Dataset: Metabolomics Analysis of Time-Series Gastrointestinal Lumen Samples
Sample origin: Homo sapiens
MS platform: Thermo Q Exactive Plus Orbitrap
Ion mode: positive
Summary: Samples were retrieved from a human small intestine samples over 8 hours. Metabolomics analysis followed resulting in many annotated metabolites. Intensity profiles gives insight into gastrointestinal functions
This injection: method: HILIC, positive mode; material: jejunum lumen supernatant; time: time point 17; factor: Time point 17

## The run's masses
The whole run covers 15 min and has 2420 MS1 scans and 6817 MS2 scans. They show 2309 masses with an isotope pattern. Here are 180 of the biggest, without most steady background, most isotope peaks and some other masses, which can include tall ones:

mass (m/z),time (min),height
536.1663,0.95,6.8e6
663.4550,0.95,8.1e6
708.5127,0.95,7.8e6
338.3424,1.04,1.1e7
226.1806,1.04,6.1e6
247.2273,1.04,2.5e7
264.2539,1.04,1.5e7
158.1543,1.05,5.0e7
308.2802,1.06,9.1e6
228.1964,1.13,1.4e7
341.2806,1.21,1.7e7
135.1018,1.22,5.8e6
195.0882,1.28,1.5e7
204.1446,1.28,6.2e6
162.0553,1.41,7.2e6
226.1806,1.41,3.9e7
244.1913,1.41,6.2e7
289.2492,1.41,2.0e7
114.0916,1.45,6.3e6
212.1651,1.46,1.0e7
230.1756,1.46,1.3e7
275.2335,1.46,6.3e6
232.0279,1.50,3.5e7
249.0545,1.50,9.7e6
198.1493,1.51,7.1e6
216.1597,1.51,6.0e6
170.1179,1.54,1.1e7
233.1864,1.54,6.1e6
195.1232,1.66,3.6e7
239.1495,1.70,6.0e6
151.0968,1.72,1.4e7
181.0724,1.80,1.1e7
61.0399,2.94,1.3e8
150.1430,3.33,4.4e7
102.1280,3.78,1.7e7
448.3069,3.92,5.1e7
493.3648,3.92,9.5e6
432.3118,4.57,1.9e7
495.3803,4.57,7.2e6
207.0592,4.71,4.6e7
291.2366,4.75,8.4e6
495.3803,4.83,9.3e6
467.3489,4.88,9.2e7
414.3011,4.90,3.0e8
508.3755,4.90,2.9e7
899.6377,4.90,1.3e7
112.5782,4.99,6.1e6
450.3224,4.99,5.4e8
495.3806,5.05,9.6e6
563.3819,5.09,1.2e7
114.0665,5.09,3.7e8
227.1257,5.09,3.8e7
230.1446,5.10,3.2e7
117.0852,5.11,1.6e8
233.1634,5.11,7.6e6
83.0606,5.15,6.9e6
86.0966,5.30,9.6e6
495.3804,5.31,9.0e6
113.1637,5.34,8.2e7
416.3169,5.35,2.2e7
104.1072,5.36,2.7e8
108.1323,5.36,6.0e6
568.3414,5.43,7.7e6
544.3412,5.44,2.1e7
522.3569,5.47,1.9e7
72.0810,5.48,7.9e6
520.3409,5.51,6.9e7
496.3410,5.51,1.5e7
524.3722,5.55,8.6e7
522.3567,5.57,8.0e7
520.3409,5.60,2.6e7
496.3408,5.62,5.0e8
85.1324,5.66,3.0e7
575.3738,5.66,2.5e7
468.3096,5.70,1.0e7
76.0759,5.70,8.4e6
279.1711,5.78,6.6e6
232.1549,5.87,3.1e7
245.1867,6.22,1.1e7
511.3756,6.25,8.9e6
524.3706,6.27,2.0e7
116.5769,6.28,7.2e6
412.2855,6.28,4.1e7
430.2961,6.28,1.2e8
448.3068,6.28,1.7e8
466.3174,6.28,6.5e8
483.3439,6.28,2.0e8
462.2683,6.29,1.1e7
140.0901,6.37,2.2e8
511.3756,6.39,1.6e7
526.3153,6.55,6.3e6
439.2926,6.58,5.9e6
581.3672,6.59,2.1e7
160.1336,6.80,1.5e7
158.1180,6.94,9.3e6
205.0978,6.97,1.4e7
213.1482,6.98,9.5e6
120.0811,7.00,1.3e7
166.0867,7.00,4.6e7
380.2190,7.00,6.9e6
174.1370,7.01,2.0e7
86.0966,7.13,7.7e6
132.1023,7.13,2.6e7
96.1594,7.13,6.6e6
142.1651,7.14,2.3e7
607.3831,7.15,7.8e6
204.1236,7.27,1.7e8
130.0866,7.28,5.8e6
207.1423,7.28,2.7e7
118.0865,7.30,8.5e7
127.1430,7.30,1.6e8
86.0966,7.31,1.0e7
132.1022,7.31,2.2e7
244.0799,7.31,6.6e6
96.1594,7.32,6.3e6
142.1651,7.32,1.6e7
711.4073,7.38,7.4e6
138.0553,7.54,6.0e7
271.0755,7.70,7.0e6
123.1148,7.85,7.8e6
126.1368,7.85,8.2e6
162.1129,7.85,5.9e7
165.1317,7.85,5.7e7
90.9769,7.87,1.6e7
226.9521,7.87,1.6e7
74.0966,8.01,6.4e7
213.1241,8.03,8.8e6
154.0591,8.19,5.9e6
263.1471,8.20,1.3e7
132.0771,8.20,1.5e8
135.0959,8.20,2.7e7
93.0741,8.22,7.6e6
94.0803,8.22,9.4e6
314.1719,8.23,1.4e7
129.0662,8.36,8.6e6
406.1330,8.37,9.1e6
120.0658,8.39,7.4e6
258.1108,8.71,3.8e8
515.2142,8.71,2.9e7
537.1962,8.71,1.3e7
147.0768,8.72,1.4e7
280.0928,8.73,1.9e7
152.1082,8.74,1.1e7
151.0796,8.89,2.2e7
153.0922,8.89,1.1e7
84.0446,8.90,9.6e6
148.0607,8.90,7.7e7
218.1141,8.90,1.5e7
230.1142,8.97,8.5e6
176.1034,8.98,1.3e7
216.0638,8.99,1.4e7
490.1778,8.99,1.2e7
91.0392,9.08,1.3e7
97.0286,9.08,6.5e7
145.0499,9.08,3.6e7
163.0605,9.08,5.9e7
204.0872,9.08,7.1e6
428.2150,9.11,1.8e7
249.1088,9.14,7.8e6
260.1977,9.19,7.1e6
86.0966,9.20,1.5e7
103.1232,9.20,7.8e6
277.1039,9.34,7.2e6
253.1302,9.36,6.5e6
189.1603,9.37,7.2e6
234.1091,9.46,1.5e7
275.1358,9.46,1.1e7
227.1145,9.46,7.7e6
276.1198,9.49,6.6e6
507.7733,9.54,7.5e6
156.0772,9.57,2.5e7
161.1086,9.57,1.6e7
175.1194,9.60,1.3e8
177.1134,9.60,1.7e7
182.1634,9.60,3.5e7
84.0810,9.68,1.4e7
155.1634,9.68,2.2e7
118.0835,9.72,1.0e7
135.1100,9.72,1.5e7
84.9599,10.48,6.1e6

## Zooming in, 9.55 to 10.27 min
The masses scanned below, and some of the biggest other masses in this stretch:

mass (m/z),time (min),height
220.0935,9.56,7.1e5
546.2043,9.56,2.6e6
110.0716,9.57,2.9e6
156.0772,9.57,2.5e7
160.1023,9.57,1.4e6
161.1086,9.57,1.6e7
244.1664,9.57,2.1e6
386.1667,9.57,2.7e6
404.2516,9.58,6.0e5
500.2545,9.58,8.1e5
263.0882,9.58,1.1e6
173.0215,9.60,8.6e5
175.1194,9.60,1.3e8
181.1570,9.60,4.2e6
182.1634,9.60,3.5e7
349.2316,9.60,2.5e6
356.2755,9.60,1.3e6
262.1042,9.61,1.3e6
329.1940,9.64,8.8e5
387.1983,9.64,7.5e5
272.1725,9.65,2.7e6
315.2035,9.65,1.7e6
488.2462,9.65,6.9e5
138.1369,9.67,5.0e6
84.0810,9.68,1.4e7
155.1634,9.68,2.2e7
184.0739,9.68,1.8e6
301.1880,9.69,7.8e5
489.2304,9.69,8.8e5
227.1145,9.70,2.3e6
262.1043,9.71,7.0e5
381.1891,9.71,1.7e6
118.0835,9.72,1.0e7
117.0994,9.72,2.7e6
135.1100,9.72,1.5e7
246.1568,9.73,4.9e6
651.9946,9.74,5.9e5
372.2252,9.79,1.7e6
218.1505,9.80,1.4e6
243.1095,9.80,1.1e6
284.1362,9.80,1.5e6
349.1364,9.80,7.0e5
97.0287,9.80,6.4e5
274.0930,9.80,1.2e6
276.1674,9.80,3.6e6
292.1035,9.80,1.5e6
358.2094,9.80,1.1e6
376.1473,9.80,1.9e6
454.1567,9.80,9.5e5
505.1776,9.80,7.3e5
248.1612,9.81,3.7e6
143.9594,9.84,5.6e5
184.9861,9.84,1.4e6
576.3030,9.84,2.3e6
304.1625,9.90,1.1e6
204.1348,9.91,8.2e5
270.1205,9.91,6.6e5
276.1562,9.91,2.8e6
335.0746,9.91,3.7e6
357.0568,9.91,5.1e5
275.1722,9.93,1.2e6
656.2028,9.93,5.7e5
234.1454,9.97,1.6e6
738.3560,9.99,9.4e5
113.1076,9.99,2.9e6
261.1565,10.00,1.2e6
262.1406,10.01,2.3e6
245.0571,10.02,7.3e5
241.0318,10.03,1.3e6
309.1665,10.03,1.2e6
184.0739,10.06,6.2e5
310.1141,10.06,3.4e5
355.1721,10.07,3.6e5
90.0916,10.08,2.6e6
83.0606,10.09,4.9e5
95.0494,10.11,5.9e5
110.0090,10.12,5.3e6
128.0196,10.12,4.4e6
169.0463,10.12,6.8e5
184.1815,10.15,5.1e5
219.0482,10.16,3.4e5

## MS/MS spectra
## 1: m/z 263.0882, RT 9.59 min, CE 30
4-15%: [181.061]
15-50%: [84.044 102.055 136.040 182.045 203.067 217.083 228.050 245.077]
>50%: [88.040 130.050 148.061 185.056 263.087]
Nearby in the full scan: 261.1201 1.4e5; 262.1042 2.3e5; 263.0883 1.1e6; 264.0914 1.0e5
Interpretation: Ion C9H15N2O7+, likely [M+H]+ of C9H14N2O7; structure open. (p = 1.00). Likely class: Carboxylic acids and derivatives.
Fragment ions: 84.044 C4H6NO+ loss of C5H9NO6 | 88.040 C3H6NO2+ loss of C6H9NO5 | 102.055 C4H8NO2+ loss of C5H7NO5 | 130.050 C5H8NO3+ loss of C4H7NO4 | 136.040 C7H6NO2+ | 148.061 C5H10NO4+ loss of C4H5NO3 | 181.061 C8H9N2O3+ | 182.045 C8H8NO4+ | 185.056 C7H9N2O4+ loss of C2H6O3 | 203.067 C7H11N2O5+ loss of C2H4O2 | 217.083 C8H13N2O5+ loss of CH2O2 | 228.050 C9H10NO6+ loss of H2O + NH3 | 245.077 C9H13N2O6+ loss of H2O | 263.087 C9H15N2O7+ precursor

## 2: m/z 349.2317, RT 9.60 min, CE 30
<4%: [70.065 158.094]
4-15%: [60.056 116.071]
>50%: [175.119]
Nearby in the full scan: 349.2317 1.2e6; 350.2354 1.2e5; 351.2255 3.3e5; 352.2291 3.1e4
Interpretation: Ion formula C12H29N8O4+; adduct and structure open. (p = 0.99). Likely class: Carboxylic acids and derivatives.
Fragment ions: 116.071 C5H10NO2+ | 175.119 C6H15N4O2+ loss of C6H14N4O2

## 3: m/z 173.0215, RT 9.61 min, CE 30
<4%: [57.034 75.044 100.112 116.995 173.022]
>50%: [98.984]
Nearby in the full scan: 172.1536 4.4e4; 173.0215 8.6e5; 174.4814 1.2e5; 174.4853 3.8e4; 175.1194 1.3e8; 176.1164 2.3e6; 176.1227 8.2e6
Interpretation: Tentatively Glycerol 3-phosphate, O=P(O)(O)OCC(O)CO (C3H9O6P, [M+H]+). (p = 0.52).
Candidates for C3H9O6P [M+H]+, with the chance of each: 0.52 Glycerol 3-phosphate, O=P(O)(O)OCC(O)CO | 0.13 Glycerol 2-phosphate, O=P(O)(O)OC(CO)CO | 0.35 other
Fragment ions: 98.984 H4O4P+ loss of C3H6O2 | 173.022 C3H10O6P+ precursor

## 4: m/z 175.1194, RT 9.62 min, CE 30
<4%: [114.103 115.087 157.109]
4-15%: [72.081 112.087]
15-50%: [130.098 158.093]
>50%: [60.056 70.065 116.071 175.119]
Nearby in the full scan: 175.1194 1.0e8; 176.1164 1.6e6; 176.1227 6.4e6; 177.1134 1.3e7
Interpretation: [M+H]+ of Arginine (C6H14N4O2); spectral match. C(N)(CCCNC(=N)N)C(=O)O.
Fragment ions: 70.065 C4H8N+ loss of C2H7N3O2 | 72.081 C4H10N+ loss of C2H5N3O2 | 112.087 C5H10N3+ loss of CH5NO2 | 114.103 C5H12N3+ loss of CH3NO2 | 115.087 C5H11N2O+ loss of CH4N2O | 116.071 C5H10NO2+ (*CCCC(N)C(=O)O) | 130.098 C5H12N3O+ loss of CH3NO | 157.109 C6H13N4O+ loss of H2O | 158.093 C6H12N3O2+ loss of NH3 | 175.119 C6H15N4O2+ precursor

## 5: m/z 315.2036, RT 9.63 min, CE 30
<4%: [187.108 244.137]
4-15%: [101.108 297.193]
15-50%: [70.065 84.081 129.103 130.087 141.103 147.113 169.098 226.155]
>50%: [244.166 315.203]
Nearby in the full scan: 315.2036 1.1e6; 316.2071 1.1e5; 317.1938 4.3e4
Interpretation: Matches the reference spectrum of alanylprolyllysine. Formula C14H26N4O4, ion [M+H]+, structure CC(N)C(=O)N1CCCC1C(=O)NC(CCCCN)C(=O)O. Isomers are not excluded. Belongs to Organic Polymers > Polypeptides.
Fragment ions: 70.065 C4H8N+ pyrrolinium (proline/pyrrolidine immonium) | 84.081 C5H10N+ | 101.108 C5H13N2+ | 129.103 C6H13N2O+ loss of C8H14N2O3 | 130.087 C6H12NO2+ (*C(CCCCN)C(=O)O) | 141.103 C7H13N2O+ (*C1CCCN1C(=O)C(C)N) | 147.113 C6H15N2O2+ (*NC(CCCCN)C(=O)O) | 169.098 C8H13N2O2+ (*C(=O)C1CCCN1C(=O)C(C)N) | 187.108 C8H15N2O3+ loss of C6H12N2O | 226.155 C11H20N3O2+ loss of C3H7NO2 | 244.166 C11H22N3O3+ (*N1CCCC1C(=O)NC(CCCCN)C(=O)O) | 297.193 C14H25N4O3+ loss of H2O | 315.203 C14H27N4O4+ precursor

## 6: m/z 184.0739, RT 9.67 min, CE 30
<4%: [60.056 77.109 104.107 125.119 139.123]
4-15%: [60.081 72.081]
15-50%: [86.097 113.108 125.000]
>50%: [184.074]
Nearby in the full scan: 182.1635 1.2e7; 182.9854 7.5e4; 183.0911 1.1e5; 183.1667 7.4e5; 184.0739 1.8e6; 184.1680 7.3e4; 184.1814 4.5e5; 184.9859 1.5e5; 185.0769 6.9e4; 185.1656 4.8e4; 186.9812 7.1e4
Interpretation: Ion formula C5H15NO4P+; adduct and structure open. (p = 1.00).
Fragment ions: 60.081 C3H10N+ loss of C2H5O4P | 72.081 C4H10N+ loss of CH5O4P | 86.097 C5H12N+ loss of H3PO4 | 125.000 C2H6O4P+ loss of C3H9N | 184.074 C5H15NO4P+ precursor

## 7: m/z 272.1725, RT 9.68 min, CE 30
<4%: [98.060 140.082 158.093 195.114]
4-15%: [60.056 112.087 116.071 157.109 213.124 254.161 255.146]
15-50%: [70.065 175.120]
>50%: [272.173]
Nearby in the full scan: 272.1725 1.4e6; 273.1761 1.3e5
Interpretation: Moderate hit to Prolylarginine, N=C(N)NCCCC(NC(=O)C1CCCN1)C(=O)O; C11H21N5O3 as [M+H]+. The formula is firmer than the structure.
Fragment ions: 70.065 C4H8N+ | 98.060 C5H8NO+ loss of C6H14N4O2 | 112.087 C5H10N3+ loss of C6H12N2O3 | 116.071 C5H10NO2+ loss of C6H12N4O | 140.082 C6H10N3O+ loss of C5H12N2O2 | 157.109 C6H13N4O+ loss of C5H9NO2 | 158.093 C6H12N3O2+ loss of C5H10N2O | 175.120 C6H15N4O2+ loss of C5H7NO | 195.114 C10H15N2O2+ loss of CH7N3O | 213.124 C10H17N2O3+ loss of CH5N3 | 254.161 C11H20N5O2+ loss of H2O | 255.146 C11H19N4O3+ loss of NH3 | 272.173 C11H22N5O3+ precursor

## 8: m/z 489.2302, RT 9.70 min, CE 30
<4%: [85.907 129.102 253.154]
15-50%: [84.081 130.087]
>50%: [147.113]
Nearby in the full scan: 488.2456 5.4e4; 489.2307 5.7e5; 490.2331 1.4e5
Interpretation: Tentative formulas, best first: C18H37N2O13+, score 0.54. Assuming C18H37N2O13+: peaks explained: 147.113 C6H15N2O2+, 130.087 C6H12NO2+, 84.081 C5H10N+. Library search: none.

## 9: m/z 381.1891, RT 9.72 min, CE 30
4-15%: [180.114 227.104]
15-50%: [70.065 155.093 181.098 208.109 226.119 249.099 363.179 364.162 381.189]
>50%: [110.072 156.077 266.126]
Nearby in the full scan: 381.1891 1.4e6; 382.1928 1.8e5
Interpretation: Ion C16H25N6O5+, likely [M+H]+ of C16H24N6O5; structure open. (p = 0.99).
Fragment ions: 70.065 C4H8N+ | 110.072 C5H8N3+ | 155.093 C6H11N4O+ | 156.077 C6H10N3O2+ | 180.114 C9H14N3O+ | 181.098 C9H13N2O2+ | 208.109 C10H14N3O2+ loss of C6H11N3O3 | 226.119 C10H16N3O3+ loss of C6H9N3O2 | 227.104 C10H15N2O4+ loss of C6H10N4O | 249.099 C11H13N4O3+ loss of C5H12N2O2 | 266.126 C11H16N5O3+ loss of C5H9NO2 | 363.179 C16H23N6O4+ loss of H2O | 364.162 C16H22N5O5+ loss of NH3 | 381.189 C16H25N6O5+ precursor

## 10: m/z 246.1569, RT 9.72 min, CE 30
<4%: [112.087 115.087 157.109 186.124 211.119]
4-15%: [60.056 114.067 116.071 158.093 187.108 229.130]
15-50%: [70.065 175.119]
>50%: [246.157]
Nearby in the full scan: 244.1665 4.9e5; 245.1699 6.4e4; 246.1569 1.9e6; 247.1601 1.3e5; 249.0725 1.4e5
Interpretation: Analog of 2-(2-amino-5-carbamimidamidopentanamido)-3-methylpentanoic acid (CCC(C)C(NC(=O)C(N)CCCN=C(N)N)C(=O)O); mass difference -42.0470, -C3H6. So [M+H]+ of C9H19N5O3. The link is tentative.
Fragment ions: 70.065 C4H8N+ loss of C5H12N4O3 | 112.087 C5H10N3+ loss of C4H10N2O3 | 114.067 C4H8N3O+ loss of C5H12N2O2 | 115.087 C5H11N2O+ loss of C4H9N3O2 | 116.071 C5H10NO2+ loss of C4H10N4O | 157.109 C6H13N4O+ loss of C3H7NO2 | 158.093 C6H12N3O2+ loss of C3H8N2O | 175.119 C6H15N4O2+ loss of C3H5NO | 186.124 C8H16N3O2+ loss of CH4N2O | 187.108 C8H15N2O3+ loss of CH5N3 | 211.119 C9H15N4O2+ loss of H2O + NH3 | 229.130 C9H17N4O3+ loss of NH3 | 246.157 C9H20N5O3+ precursor

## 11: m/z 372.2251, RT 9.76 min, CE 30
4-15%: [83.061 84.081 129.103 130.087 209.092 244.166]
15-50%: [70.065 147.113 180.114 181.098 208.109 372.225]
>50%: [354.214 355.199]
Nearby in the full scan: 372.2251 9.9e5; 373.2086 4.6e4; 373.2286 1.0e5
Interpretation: Ion C16H30N5O5+, likely [M+H]+ of C16H29N5O5; structure open. (p = 1.00).
Candidates for C16H29N5O5 [M+H]+, with the chance of each: 0.24 Gln-Pro-Lys, NCCCCC(NC(=O)C1CCCN1C(=O)C(N)CCC(N)=O)C(=O)O | 0.76 other
Fragment ions: 70.065 C4H8N+ | 83.061 C4H7N2+ | 84.081 C5H10N+ | 129.103 C6H13N2O+ | 130.087 C6H12NO2+ | 147.113 C6H15N2O2+ | 180.114 C9H14N3O+ loss of C7H16N2O4 | 181.098 C9H13N2O2+ loss of C7H17N3O3 | 208.109 C10H14N3O2+ loss of C6H16N2O3 | 209.092 C10H13N2O3+ loss of C6H17N3O2 | 244.166 C11H22N3O3+ loss of C5H8N2O2 | 354.214 C16H28N5O4+ loss of H2O | 355.199 C16H27N4O5+ loss of NH3 | 372.225 C16H30N5O5+ precursor

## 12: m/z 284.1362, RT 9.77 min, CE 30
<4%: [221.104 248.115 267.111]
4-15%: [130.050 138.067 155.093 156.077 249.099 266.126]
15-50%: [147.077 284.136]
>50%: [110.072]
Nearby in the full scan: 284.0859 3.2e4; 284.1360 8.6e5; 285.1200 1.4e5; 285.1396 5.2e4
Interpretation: Ion C11H18N5O4+, likely [M+H]+ of C11H17N5O4; structure open. (p = 0.99). Likely class: Carboxylic acids and derivatives.
Candidates for C11H17N5O4 [M+H]+, with the chance of each: 0.10 Histidylglutamine, NC(=O)CCC(NC(=O)C(N)Cc1c[nH]cn1)C(=O)O | 0.04 glutaminylhistidine, NC(=O)CCC(N)C(=O)NC(Cc1cnc[nH]1)C(=O)O | 0.86 other
Fragment ions: 110.072 C5H8N3+ loss of C6H10N2O4 | 130.050 C5H8NO3+ loss of C6H10N4O | 138.067 C6H8N3O+ loss of C5H10N2O3 | 147.077 C5H11N2O3+ loss of C6H7N3O | 155.093 C6H11N4O+ loss of C5H7NO3 | 156.077 C6H10N3O2+ loss of C5H8N2O2 | 249.099 C11H13N4O3+ loss of H2O + NH3 | 266.126 C11H16N5O3+ loss of H2O | 284.136 C11H18N5O4+ precursor

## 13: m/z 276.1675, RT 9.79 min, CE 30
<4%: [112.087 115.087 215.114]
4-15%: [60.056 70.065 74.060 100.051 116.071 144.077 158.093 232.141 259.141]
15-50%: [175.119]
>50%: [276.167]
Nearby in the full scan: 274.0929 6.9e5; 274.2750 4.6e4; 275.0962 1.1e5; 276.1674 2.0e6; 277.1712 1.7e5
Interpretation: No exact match. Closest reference: Valylarginine, CC(C)C(N)C(=O)NC(CCCN=C(N)N)C(=O)O ([M+H]+ 274.1874), shifted by +1.9793 (+O -CH2). Likely C10H21N5O4, observed as [M+H]+. The formula is firmer than the structure.
Fragment ions: 70.065 C4H8N+ | 74.060 C3H8NO+ | 112.087 C5H10N3+ loss of C5H12N2O4 | 115.087 C5H11N2O+ loss of C5H11N3O3 | 116.071 C5H10NO2+ loss of C5H12N4O2 | 144.077 C5H10N3O2+ loss of C5H12N2O2 | 158.093 C6H12N3O2+ loss of C4H10N2O2 | 175.119 C6H15N4O2+ loss of C4H7NO2 | 259.141 C10H19N4O4+ loss of NH3 | 276.167 C10H22N5O4+ precursor

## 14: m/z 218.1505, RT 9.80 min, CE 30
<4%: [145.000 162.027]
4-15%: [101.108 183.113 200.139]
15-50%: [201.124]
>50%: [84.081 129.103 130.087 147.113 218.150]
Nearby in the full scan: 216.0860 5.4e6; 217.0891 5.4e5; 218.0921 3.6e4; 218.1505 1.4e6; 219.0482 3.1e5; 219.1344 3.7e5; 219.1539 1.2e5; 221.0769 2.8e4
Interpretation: Ion formula C9H20N3O3+; adduct and structure open. (p = 1.00). Likely class: Carboxylic acids and derivatives.
Fragment ions: 84.081 C5H10N+ loss of C4H10N2O3 | 101.108 C5H13N2+ loss of C4H7NO3 | 129.103 C6H13N2O+ loss of C3H7NO2 | 130.087 C6H12NO2+ loss of C3H8N2O | 147.113 C6H15N2O2+ loss of C3H5NO | 183.113 C9H15N2O2+ loss of H2O + NH3 | 200.139 C9H18N3O2+ loss of H2O | 201.124 C9H17N2O3+ loss of NH3 | 218.150 C9H20N3O3+ precursor

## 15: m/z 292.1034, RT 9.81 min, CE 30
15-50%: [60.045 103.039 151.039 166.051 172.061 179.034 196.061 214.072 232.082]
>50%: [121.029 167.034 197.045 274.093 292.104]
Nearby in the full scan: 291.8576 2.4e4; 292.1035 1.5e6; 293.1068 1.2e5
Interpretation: N-acetylneuraminate, C11H19NO9, [M+H-H2O]+, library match (level 2). SMILES CC(=O)NC1C(O)CC(O)(C(=O)O)OC1C(O)C(O)CO.
Fragment ions: 60.045 C2H6NO+ | 103.039 C4H7O3+ loss of C7H11NO5 | 121.029 C7H5O2+ | 151.039 C8H7O3+ | 166.051 C8H8NO3+ | 167.034 C8H7O4+ | 172.061 C7H10NO4+ loss of C4H8O4 | 179.034 C9H7O4+ | 196.061 C9H10NO4+ | 197.045 C9H9O5+ | 214.072 C9H12NO5+ loss of C2H6O3 | 232.082 C9H14NO6+ loss of C2H4O2 | 274.093 C11H16NO7+ loss of H2O | 292.104 C11H18NO8+ precursor

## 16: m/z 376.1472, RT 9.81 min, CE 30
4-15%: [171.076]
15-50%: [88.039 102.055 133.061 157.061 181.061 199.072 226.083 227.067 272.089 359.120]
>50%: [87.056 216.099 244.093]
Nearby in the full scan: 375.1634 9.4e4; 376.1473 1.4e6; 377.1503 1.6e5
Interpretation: Ion C13H22N5O8+, likely [M+H]+ of C13H21N5O8; structure open. (p = 1.00).
Fragment ions: 87.056 C3H7N2O+ | 88.039 C3H6NO2+ | 102.055 C4H8NO2+ | 133.061 C4H9N2O3+ | 157.061 C6H9N2O3+ | 171.076 C7H11N2O3+ | 181.061 C8H9N2O3+ loss of C5H13N3O5 | 199.072 C8H11N2O4+ loss of C5H11N3O4 | 216.099 C8H14N3O4+ loss of C5H8N2O4 | 226.083 C9H12N3O4+ loss of C4H10N2O4 | 227.067 C9H11N2O5+ loss of C4H11N3O3 | 244.093 C9H14N3O5+ loss of C4H8N2O3 | 272.089 C10H14N3O6+ loss of C3H8N2O2 | 359.120 C13H19N4O8+ loss of NH3

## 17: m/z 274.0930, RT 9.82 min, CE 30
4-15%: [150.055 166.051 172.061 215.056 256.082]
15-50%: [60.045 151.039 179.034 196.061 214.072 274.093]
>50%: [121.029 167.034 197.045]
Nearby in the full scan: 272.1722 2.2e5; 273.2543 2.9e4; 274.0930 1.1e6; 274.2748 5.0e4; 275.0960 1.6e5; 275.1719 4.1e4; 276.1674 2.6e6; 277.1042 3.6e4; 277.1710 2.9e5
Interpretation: Comes out with scan 15, and the two masses fit one molecule, C11H19NO9, as [M+H-H2O]+ there and [M+H-2H2O]+ here. So this ion is probably C11H16NO7+.
Fragment ions: 60.045 C2H6NO+ | 121.029 C7H5O2+ loss of C4H11NO5 | 150.055 C8H8NO2+ loss of C3H8O5 | 151.039 C8H7O3+ loss of C3H9NO4 | 166.051 C8H8NO3+ loss of C3H8O4 | 167.034 C8H7O4+ loss of C3H9NO3 | 172.061 C7H10NO4+ loss of C4H6O3 | 179.034 C9H7O4+ | 196.061 C9H10NO4+ loss of C2H6O3 | 197.045 C9H9O5+ loss of C2H7NO2 | 214.072 C9H12NO5+ loss of C2H4O2 | 215.056 C9H11O6+ loss of C2H5NO | 256.082 C11H14NO6+ loss of H2O | 274.093 C11H16NO7+ precursor

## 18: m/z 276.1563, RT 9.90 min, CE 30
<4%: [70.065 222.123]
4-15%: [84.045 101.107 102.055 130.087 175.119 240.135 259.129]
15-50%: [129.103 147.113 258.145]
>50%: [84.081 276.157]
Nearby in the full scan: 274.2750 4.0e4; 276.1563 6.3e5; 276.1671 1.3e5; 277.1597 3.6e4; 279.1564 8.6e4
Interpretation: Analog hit: Lysyl-serine | NCCCCC(N)C(=O)NC(CO)C(=O)O | [M+H]+ | delta +42.0106 | +C2H2O. Likely C11H21N3O5, observed as [M+H]+. The scaffold is a hypothesis.
Fragment ions: 84.081 C5H10N+ loss of C6H12N2O5 | 101.107 C5H13N2+ loss of C6H9NO5 | 129.103 C6H13N2O+ loss of C5H9NO4 | 130.087 C6H12NO2+ loss of C5H10N2O3 | 147.113 C6H15N2O2+ loss of C5H7NO3 | 258.145 C11H20N3O4+ loss of H2O | 259.129 C11H19N2O5+ loss of NH3 | 276.157 C11H22N3O5+ precursor

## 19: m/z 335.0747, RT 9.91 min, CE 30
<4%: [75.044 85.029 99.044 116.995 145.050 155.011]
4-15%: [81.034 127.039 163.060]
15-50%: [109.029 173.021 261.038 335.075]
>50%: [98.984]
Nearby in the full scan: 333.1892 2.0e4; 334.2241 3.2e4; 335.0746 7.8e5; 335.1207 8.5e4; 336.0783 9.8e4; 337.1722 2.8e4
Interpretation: Ion C9H20O11P+, likely [M+H]+ of C9H19O11P; structure open. (p = 1.00). Likely class: Glycerophospholipids.
Candidates for C9H19O11P [M+H]+, with the chance of each: 0.39 Glycerylphosphoinositol, O=P(O)(OCC(O)CO)OC1C(O)C(O)C(O)C(O)C1O | 0.04 O=P(O)(OCC(O)CO)OC1OC(CO)C(O)C(O)C1O | 0.03 O=P(O)(OC(CO)CO)OC1C(O)C(O)C(O)C(O)C1O (in silico) | 0.54 other
Fragment ions: 81.034 C5H5O+ | 98.984 H4O4P+ | 109.029 C6H5O2+ | 127.039 C6H7O3+ | 163.060 C6H11O5+ loss of C3H9O6P | 173.021 C3H10O6P+ loss of C6H10O5 | 261.038 C6H14O9P+ loss of C3H6O2 | 335.075 C9H20O11P+ precursor

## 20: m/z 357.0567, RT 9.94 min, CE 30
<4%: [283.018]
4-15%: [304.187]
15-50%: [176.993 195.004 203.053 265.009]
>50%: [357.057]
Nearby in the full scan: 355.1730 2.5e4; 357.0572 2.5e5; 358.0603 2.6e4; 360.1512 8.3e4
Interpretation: Appears at about the same time as scan 19, and together they fit one molecule, C9H19O11P, as [M+H]+ there and [M+Na]+ here. The ion is then C9H19NaO11P+.
Candidates for C9H19O11P [M+Na]+, with the chance of each: 0.40 Glycerylphosphoinositol, O=P(O)(OCC(O)CO)OC1C(O)C(O)C(O)C(O)C1O | 0.05 O=P(O)(OC(CO)CO)OC1C(O)C(O)C(O)C(O)C1O (in silico) | 0.04 O=P(O)(OCC(O)CO)OC1OC(CO)C(O)C(O)C1O | 0.51 other
Fragment ions: 176.993 C3H7NaO5P+ loss of C6H12O6 | 195.004 C3H9NaO6P+ loss of C6H10O5 | 203.053 C6H12NaO6+ loss of C3H7O5P | 265.009 C6H11NaO8P+ loss of C3H8O3 | 357.057 C9H19NaO11P+ precursor

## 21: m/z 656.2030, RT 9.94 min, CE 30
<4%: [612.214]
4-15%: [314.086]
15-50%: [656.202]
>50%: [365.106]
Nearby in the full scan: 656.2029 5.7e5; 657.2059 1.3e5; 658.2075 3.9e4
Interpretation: [M+Na]+ of C23H39NO19; probably Glycan 3'-Sialyllactose, CC(=O)NC1C(O)CC(OC2C(O)C(CO)OC(OC3C(CO)OC(O)C(O)C3O)C2O)(C(=O)O)OC1C(O)C(O)CO or a near isomer. (p = 0.82).
Candidates for C23H39NO19 [M+Na]+, with the chance of each: 0.14 Glycan 3'-Sialyllactose, CC(=O)NC1C(O)CC(OC2C(O)C(CO)OC(OC3C(CO)OC(O)C(O)C3O)C2O)(C(=O)O)OC1C(O)C(O)CO | 0.08 CC(=O)NC1C(O)CC(OCC2OC(O)C(O)C(O)C2OC2OC(CO)C(O)C(O)C2O)(C(=O)O)OC1C(O)C(O)CO | 0.08 CC(=O)NC1C(O)CC(OC2C(O)C(CO)OC(OCC3OC(O)C(O)C(O)C3O)C2O)(C(=O)O)OC1C(O)C(O)CO | 0.07 Glycan 6'-Sialyllactose, CC(=O)NC1C(O)CC(OCC2OC(OC3C(CO)OC(O)C(O)C3O)C(O)C(O)C2O)(C(=O)O)OC1C(O)C(O)CO | 0.05 CC(=O)NC1C(O)CC(OC2C(O)C(CO)OC(OC3C(CO)OC(O)(CO)C3O)C2O)(C(=O)O)OC1C(O)C(O)CO | 0.58 other
Fragment ions: 314.086 C11H17NNaO8+ | 365.106 C12H22NaO11+ | 656.202 C23H39NNaO19+ precursor

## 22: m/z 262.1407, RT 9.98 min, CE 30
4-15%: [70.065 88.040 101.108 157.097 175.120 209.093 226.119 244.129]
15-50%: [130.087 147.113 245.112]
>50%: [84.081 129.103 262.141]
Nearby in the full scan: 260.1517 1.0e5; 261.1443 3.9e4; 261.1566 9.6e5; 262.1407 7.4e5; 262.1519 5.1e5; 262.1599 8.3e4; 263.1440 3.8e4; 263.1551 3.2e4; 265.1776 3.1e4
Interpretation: Formula C10H19N3O5, ion [M+H]+. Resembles Alpha-Aspartyl-lysine (NCCCCC(NC(=O)C(N)CC(=O)O)C(=O)O) but not peak for peak; possibly an isomer. Compound class: Carboxylic acids and derivatives.
Fragment ions: 84.081 C5H10N+ loss of C5H10N2O5 | 88.040 C3H6NO2+ loss of C7H14N2O3 | 101.108 C5H13N2+ loss of C5H7NO5 | 129.103 C6H13N2O+ loss of C4H7NO4 | 130.087 C6H12NO2+ loss of C4H8N2O3 | 147.113 C6H15N2O2+ loss of C4H5NO3 | 157.097 C7H13N2O2+ loss of C3H7NO3 | 209.093 C10H13N2O3+ loss of 2 H2O + NH3 | 226.119 C10H16N3O3+ loss of 2 H2O | 262.141 C10H20N3O5+ precursor

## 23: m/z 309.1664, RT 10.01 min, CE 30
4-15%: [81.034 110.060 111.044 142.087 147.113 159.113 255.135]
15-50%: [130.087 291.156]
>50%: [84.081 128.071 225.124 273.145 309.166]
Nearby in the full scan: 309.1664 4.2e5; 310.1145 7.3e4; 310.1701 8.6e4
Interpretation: fructosyl-lysine, C12H24N2O7, [M+H]+, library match (level 2). SMILES NC(CCCCNCC(=O)C(O)C(O)C(O)CO)C(=O)O Stereochemistry is not determined. Class: Organic acids and derivatives > Carboxylic acids and derivatives.
Fragment ions: 81.034 C5H5O+ | 84.081 C5H10N+ | 110.060 C6H8NO+ | 111.044 C6H7O2+ | 128.071 C6H10NO2+ loss of C6H15NO5 | 130.087 C6H12NO2+ (*CCCCC(N)C(=O)O) | 147.113 C6H15N2O2+ (*NCCCCC(N)C(=O)O) | 159.113 C7H15N2O2+ (*CNCCCCC(N)C(=O)O) | 225.124 C11H17N2O3+ | 255.135 C12H19N2O4+ loss of 3 H2O | 273.145 C12H21N2O5+ loss of 2 H2O | 291.156 C12H23N2O6+ loss of H2O | 309.166 C12H25N2O7+ precursor

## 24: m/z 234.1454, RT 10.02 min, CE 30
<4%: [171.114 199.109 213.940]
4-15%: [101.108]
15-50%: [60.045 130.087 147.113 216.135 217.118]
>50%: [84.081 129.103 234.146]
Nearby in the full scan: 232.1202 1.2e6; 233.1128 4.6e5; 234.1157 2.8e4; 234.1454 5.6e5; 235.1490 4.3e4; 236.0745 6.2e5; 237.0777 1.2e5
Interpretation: [M+H]+ of C9H19N3O4; probably Seryl-lysine, NCCCCC(NC(=O)C(N)CO)C(=O)O or a near isomer. (p = 0.78). Likely class: Carboxylic acids and derivatives.
Fragment ions: 60.045 C2H6NO+ loss of C7H14N2O3 | 84.081 C5H10N+ loss of C4H10N2O4 | 101.108 C5H13N2+ loss of C4H7NO4 | 129.103 C6H13N2O+ loss of C3H7NO3 | 130.087 C6H12NO2+ loss of C3H8N2O2 | 147.113 C6H15N2O2+ loss of C3H5NO2 | 216.135 C9H18N3O3+ loss of H2O | 217.118 C9H17N2O4+ loss of NH3 | 234.146 C9H20N3O4+ precursor

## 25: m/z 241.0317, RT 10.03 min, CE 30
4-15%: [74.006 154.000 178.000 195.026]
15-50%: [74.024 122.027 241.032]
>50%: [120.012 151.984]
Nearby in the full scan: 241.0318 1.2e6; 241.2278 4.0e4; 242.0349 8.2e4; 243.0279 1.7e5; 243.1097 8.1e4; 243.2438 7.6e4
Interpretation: Neutral formula C6H12N2O4S2 ([M+H]+); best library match Cystine, SMILES NC(CSSCC(N)C(=O)O)C(=O)O.
Fragment ions: 74.006 C2H4NS+ loss of C4H9NO4S | 74.024 C2H4NO2+ loss of C4H9NO2S2 | 120.012 C3H6NO2S+ loss of C3H7NO2S | 122.027 C3H8NO2S+ loss of C3H5NO2S | 151.984 C3H6NO2S2+ loss of C3H7NO2 | 154.000 C3H8NO2S2+ loss of C3H5NO2 | 178.000 C5H8NO2S2+ loss of CH5NO2 | 195.026 C5H11N2O2S2+ loss of CH2O2 | 241.032 C6H13N2O4S2+ precursor

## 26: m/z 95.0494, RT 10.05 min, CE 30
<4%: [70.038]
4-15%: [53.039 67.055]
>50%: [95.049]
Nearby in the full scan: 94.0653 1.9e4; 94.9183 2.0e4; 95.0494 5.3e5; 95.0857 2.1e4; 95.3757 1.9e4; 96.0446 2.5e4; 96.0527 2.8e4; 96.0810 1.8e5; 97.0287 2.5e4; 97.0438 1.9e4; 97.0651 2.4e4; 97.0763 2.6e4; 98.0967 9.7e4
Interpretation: Ion formula C6H7O+; adduct and structure open. (p = 1.00).
Candidates for C6H6O [M+H]+, with the chance of each: 0.10 Phenol, Oc1ccccc1 | 0.10 bicyclo[2.2.0]hex-5-en-2-one, O=C1CC2C=CC12 | 0.05 hex-3-en-5-yn-2-one, C#CC=CC(C)=O | 0.75 other
Fragment ions: 53.039 C4H5+ loss of C2H2O | 67.055 C5H7+ loss of CO | 95.049 C6H7O+ precursor

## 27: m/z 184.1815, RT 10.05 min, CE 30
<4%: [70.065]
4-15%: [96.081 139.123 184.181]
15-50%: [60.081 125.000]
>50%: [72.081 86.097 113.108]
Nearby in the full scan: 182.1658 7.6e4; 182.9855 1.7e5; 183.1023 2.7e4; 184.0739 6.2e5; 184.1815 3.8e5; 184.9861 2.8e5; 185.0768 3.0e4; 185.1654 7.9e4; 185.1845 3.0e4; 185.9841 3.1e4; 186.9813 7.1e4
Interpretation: Ion formula C10H22N3+; adduct and structure open. (p = 0.99).
Fragment ions: 60.081 C3H10N+ loss of C7H12N2 | 72.081 C4H10N+ loss of C6H12N2 | 86.097 C5H12N+ loss of C5H10N2 | 96.081 C6H10N+ loss of C4H12N2 | 113.108 C6H13N2+ loss of C4H9N | 139.123 C8H15N2+ loss of C2H7N | 184.181 C10H22N3+ precursor

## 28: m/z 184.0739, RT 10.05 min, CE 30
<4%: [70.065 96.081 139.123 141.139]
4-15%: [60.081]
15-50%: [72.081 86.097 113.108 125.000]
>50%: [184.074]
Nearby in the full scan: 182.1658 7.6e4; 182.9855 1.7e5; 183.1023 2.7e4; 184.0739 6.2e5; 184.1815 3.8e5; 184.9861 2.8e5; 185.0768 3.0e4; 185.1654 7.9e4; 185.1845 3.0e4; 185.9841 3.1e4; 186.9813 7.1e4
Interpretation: Ion formula probably C5H15NO4P+. This spectrum alone may not be enough to confirm it. (p = 0.68).
Fragment ions: 60.081 C3H10N+ loss of C2H5O4P | 72.081 C4H10N+ loss of CH5O4P | 86.097 C5H12N+ loss of H3PO4 | 125.000 C2H6O4P+ loss of C3H9N | 184.074 C5H15NO4P+ precursor

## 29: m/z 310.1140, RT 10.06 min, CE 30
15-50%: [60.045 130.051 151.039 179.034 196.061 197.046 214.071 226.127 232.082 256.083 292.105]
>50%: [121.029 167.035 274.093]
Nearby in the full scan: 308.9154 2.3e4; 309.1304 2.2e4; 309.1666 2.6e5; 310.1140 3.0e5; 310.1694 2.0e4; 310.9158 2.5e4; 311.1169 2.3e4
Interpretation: Putatively N-acetylneuraminate (C11H19NO9, [M+H]+): O=C(C)NC1C(O)CC(O)(C(=O)O)OC1C(O)C(O)CO Ambiguous: Aceneuramic acid (CC(=O)NC(C(O)CC(=O)C(=O)O)C(O)C(O)C(O)CO) fits too.
Fragment ions: 60.045 C2H6NO+ | 121.029 C7H5O2+ | 130.051 C5H8NO3+ loss of C6H12O6 | 151.039 C8H7O3+ | 167.035 C8H7O4+ | 179.034 C9H7O4+ | 196.061 C9H10NO4+ | 197.046 C9H9O5+ | 214.071 C9H12NO5+ | 232.082 C9H14NO6+ loss of C2H6O3 | 256.083 C11H14NO6+ loss of 3 H2O | 274.093 C11H16NO7+ loss of 2 H2O

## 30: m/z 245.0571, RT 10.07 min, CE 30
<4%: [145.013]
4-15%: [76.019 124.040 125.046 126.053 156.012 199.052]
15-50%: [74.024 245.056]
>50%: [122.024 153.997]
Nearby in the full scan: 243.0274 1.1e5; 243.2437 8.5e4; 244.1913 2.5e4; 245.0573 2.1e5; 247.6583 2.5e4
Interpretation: Fragments with one fitting formula: 124.040 C6H6NO2+, 74.024 C2H4NO2+. Tentative formulas, best first: C7H14N2NaO4S+, score 0.10. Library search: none.

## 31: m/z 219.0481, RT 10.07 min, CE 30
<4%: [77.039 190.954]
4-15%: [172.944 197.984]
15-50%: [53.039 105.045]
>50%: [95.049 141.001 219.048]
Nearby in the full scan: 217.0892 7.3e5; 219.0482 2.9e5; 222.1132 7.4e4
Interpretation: Ion C12H11O2S+, likely [M+H]+ of C12H10O2S; structure open. (p = 1.00). Likely class: Benzene and substituted derivatives.
Candidates for C12H10O2S [M+H]+, with the chance of each: 0.47 Diphenylsulfone, O=S(=O)(c1ccccc1)c1ccccc1 | 0.53 other
Fragment ions: 53.039 C4H5+ loss of C8H6O2S | 95.049 C6H7O+ loss of C6H4OS | 141.001 C6H5O2S+ loss of C6H6 | 219.048 C12H11O2S+ precursor

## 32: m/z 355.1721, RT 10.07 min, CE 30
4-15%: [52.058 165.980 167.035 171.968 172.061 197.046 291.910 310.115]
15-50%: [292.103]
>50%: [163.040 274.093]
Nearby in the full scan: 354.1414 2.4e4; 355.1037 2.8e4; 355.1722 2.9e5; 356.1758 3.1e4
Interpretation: Ion formula probably C13H27N2O9+. (p = 0.56).
Fragment ions: 163.040 C9H7O3+ | 167.035 C8H7O4+ | 172.061 C7H10NO4+ | 274.093 C11H16NO7+ | 292.103 C11H18NO8+

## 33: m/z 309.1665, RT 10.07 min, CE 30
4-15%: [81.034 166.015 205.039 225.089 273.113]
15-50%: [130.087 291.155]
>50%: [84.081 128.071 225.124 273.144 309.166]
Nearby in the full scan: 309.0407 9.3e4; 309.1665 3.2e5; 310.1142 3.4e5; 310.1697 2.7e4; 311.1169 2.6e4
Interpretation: Formula C12H24N2O7, ion [M+H]+. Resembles fructosyl-lysine (NC(CCCCNCC(=O)C(O)C(O)C(O)CO)C(=O)O) but not peak for peak; possibly an isomer. Belongs to Organic acids and derivatives / Carboxylic acids and derivatives.
Fragment ions: 81.034 C5H5O+ | 84.081 C5H10N+ | 128.071 C6H10NO2+ loss of C6H15NO5 | 130.087 C6H12NO2+ loss of C6H13NO5 | 225.124 C11H17N2O3+ | 273.144 C12H21N2O5+ loss of 2 H2O | 291.155 C12H23N2O6+ loss of H2O | 309.166 C12H25N2O7+ precursor

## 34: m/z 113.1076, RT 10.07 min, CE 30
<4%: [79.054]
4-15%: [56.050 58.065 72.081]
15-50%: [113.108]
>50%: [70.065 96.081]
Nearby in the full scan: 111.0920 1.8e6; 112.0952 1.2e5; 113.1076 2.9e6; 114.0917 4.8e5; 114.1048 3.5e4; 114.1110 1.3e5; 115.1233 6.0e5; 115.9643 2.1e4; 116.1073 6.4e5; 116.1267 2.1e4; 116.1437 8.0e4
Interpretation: Ion formula C6H13N2+; adduct and structure open. (p = 1.00).
Fragment ions: 56.050 C3H6N+ loss of C3H7N | 58.065 C3H8N+ loss of C3H5N | 70.065 C4H8N+ loss of C2H5N | 72.081 C4H10N+ loss of C2H3N | 96.081 C6H10N+ loss of NH3 | 113.108 C6H13N2+ precursor

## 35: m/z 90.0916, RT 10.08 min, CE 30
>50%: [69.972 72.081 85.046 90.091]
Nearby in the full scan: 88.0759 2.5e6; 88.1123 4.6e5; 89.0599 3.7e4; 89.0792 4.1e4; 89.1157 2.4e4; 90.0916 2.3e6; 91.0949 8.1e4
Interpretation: Ion C4H12NO+, likely [M+H]+ of C4H11NO; structure open.

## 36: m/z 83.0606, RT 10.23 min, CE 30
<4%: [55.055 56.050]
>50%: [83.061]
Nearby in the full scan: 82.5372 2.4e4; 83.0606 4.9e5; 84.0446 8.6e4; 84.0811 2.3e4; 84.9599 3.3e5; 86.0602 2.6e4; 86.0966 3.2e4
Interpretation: Ion C4H7N2+, likely [M+H]+ of C4H6N2; structure open. (p = 0.93).
Candidates for C4H6N2 [M+H]+, with the chance of each: 0.35 Fomepizole, Cc1cn[nH]c1 | 0.05 4-methylimidazole, Cc1cnc[nH]1 | 0.04 N-methylpyrazole, Cn1cccn1 | 0.03 5-methyl-1H-pyrazole, Cc1ccn[nH]1 | 0.03 1-Methylimidazole, Cn1ccnc1 | 0.50 other
Fragment ions: 56.050 C3H6N+ loss of HCN | 83.061 C4H7N2+ precursor

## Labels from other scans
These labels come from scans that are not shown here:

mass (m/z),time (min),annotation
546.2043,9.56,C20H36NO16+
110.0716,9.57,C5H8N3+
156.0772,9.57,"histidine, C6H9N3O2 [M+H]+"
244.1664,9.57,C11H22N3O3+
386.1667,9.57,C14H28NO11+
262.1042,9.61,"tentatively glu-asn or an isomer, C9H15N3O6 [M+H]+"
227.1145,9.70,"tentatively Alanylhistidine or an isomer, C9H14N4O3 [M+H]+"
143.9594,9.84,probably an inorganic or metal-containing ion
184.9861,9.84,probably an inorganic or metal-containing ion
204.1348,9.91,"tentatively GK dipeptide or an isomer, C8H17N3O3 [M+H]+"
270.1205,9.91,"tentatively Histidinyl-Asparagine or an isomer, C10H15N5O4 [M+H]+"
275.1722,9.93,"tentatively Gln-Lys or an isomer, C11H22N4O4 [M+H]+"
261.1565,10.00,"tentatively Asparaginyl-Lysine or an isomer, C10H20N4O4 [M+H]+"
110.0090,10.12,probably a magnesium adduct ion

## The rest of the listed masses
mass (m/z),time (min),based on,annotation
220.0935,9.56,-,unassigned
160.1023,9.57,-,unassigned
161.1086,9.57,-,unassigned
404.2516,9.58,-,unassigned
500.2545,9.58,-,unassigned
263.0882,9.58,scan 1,probably C9H14N2O7 [M+H]+
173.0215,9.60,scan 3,"tentatively Glycerol 3-phosphate, C3H9O6P [M+H]+"
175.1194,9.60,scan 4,"putatively Arginine, C6H14N4O2 [M+H]+"
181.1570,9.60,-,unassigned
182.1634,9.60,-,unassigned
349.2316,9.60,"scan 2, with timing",probably [2M+H]+ of the molecule that gives 175.1194 (putatively Arginine)
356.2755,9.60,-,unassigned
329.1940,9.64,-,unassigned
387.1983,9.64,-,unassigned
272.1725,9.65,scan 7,"tentatively Prolylarginine or an isomer, C11H21N5O3 [M+H]+"
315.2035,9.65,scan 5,"putatively alanylprolyllysine, C14H26N4O4 [M+H]+"
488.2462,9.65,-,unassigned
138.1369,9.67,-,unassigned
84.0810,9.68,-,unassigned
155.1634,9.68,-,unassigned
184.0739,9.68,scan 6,C5H15NO4P+
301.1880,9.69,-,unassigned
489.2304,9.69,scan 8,unassigned
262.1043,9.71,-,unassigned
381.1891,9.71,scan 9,probably C16H24N6O5 [M+H]+
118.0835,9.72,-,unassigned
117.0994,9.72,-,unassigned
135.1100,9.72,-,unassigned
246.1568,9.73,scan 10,probably C9H19N5O3 [M+H]+
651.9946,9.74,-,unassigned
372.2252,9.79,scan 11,probably C16H29N5O5 [M+H]+
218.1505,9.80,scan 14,C9H20N3O3+
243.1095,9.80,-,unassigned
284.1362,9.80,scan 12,probably C11H17N5O4 [M+H]+
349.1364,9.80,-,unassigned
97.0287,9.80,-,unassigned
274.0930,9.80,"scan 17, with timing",probably [M+H-2H2O]+ of the molecule that gives 292.1035 (putatively N-acetylneuraminate)
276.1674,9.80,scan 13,probably C10H21N5O4 [M+H]+
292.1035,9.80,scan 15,"putatively N-acetylneuraminate, C11H19NO9 [M+H-H2O]+"
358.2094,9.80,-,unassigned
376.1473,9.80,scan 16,probably C13H21N5O8 [M+H]+
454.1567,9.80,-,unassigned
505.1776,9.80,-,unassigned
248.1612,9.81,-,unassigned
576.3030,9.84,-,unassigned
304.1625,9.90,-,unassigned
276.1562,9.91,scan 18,probably C11H21N3O5 [M+H]+
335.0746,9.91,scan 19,probably C9H19O11P [M+H]+
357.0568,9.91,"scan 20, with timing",probably [M+Na]+ of the molecule that gives 335.0746 (C9H19O11P)
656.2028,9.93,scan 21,"likely Glycan 3'-Sialyllactose or an isomer, C23H39NO19 [M+Na]+"
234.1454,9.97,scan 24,"likely Seryl-lysine or an isomer, C9H19N3O4 [M+H]+"
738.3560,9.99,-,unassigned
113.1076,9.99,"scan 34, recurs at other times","C6H13N2+ (perhaps background, or a peak's tail)"
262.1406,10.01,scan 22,"tentatively Alpha-Aspartyl-lysine or an isomer, C10H19N3O5 [M+H]+"
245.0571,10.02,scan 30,unassigned
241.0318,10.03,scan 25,"putatively Cystine, C6H12N2O4S2 [M+H]+"
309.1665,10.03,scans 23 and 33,"putatively fructosyl-lysine, C12H24N2O7 [M+H]+"
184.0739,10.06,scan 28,tentatively C5H15NO4P+
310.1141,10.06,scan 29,"putatively N-acetylneuraminate or an isomer, C11H19NO9 [M+H]+"
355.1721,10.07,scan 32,tentatively C13H27N2O9+
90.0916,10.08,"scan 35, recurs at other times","probably C4H11NO [M+H]+ (perhaps background, or a peak's tail)"
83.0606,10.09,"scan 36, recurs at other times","probably C4H6N2 [M+H]+ (perhaps background, or a peak's tail)"
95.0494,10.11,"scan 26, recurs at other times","C6H7O+ (perhaps background, or a peak's tail)"
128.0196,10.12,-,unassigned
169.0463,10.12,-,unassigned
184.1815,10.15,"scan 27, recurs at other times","C10H22N3+ (perhaps background, or a peak's tail)"
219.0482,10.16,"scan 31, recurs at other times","probably C12H10O2S [M+H]+ (perhaps background, or a peak's tail)"

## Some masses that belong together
- At 9.60 min, 2 masses probably come from one molecule, putatively Arginine (C6H14N4O2): 175.1194 [M+H]+ and 349.2316 [2M+H]+.
- At 9.80 min, 2 masses probably come from one molecule, putatively N-acetylneuraminate (C11H19NO9): 292.1035 [M+H-H2O]+ and 274.0930 [M+H-2H2O]+.
- At 9.91 min, 2 masses probably come from one molecule, C9H19O11P: 335.0746 [M+H]+ and 357.0568 [M+Na]+.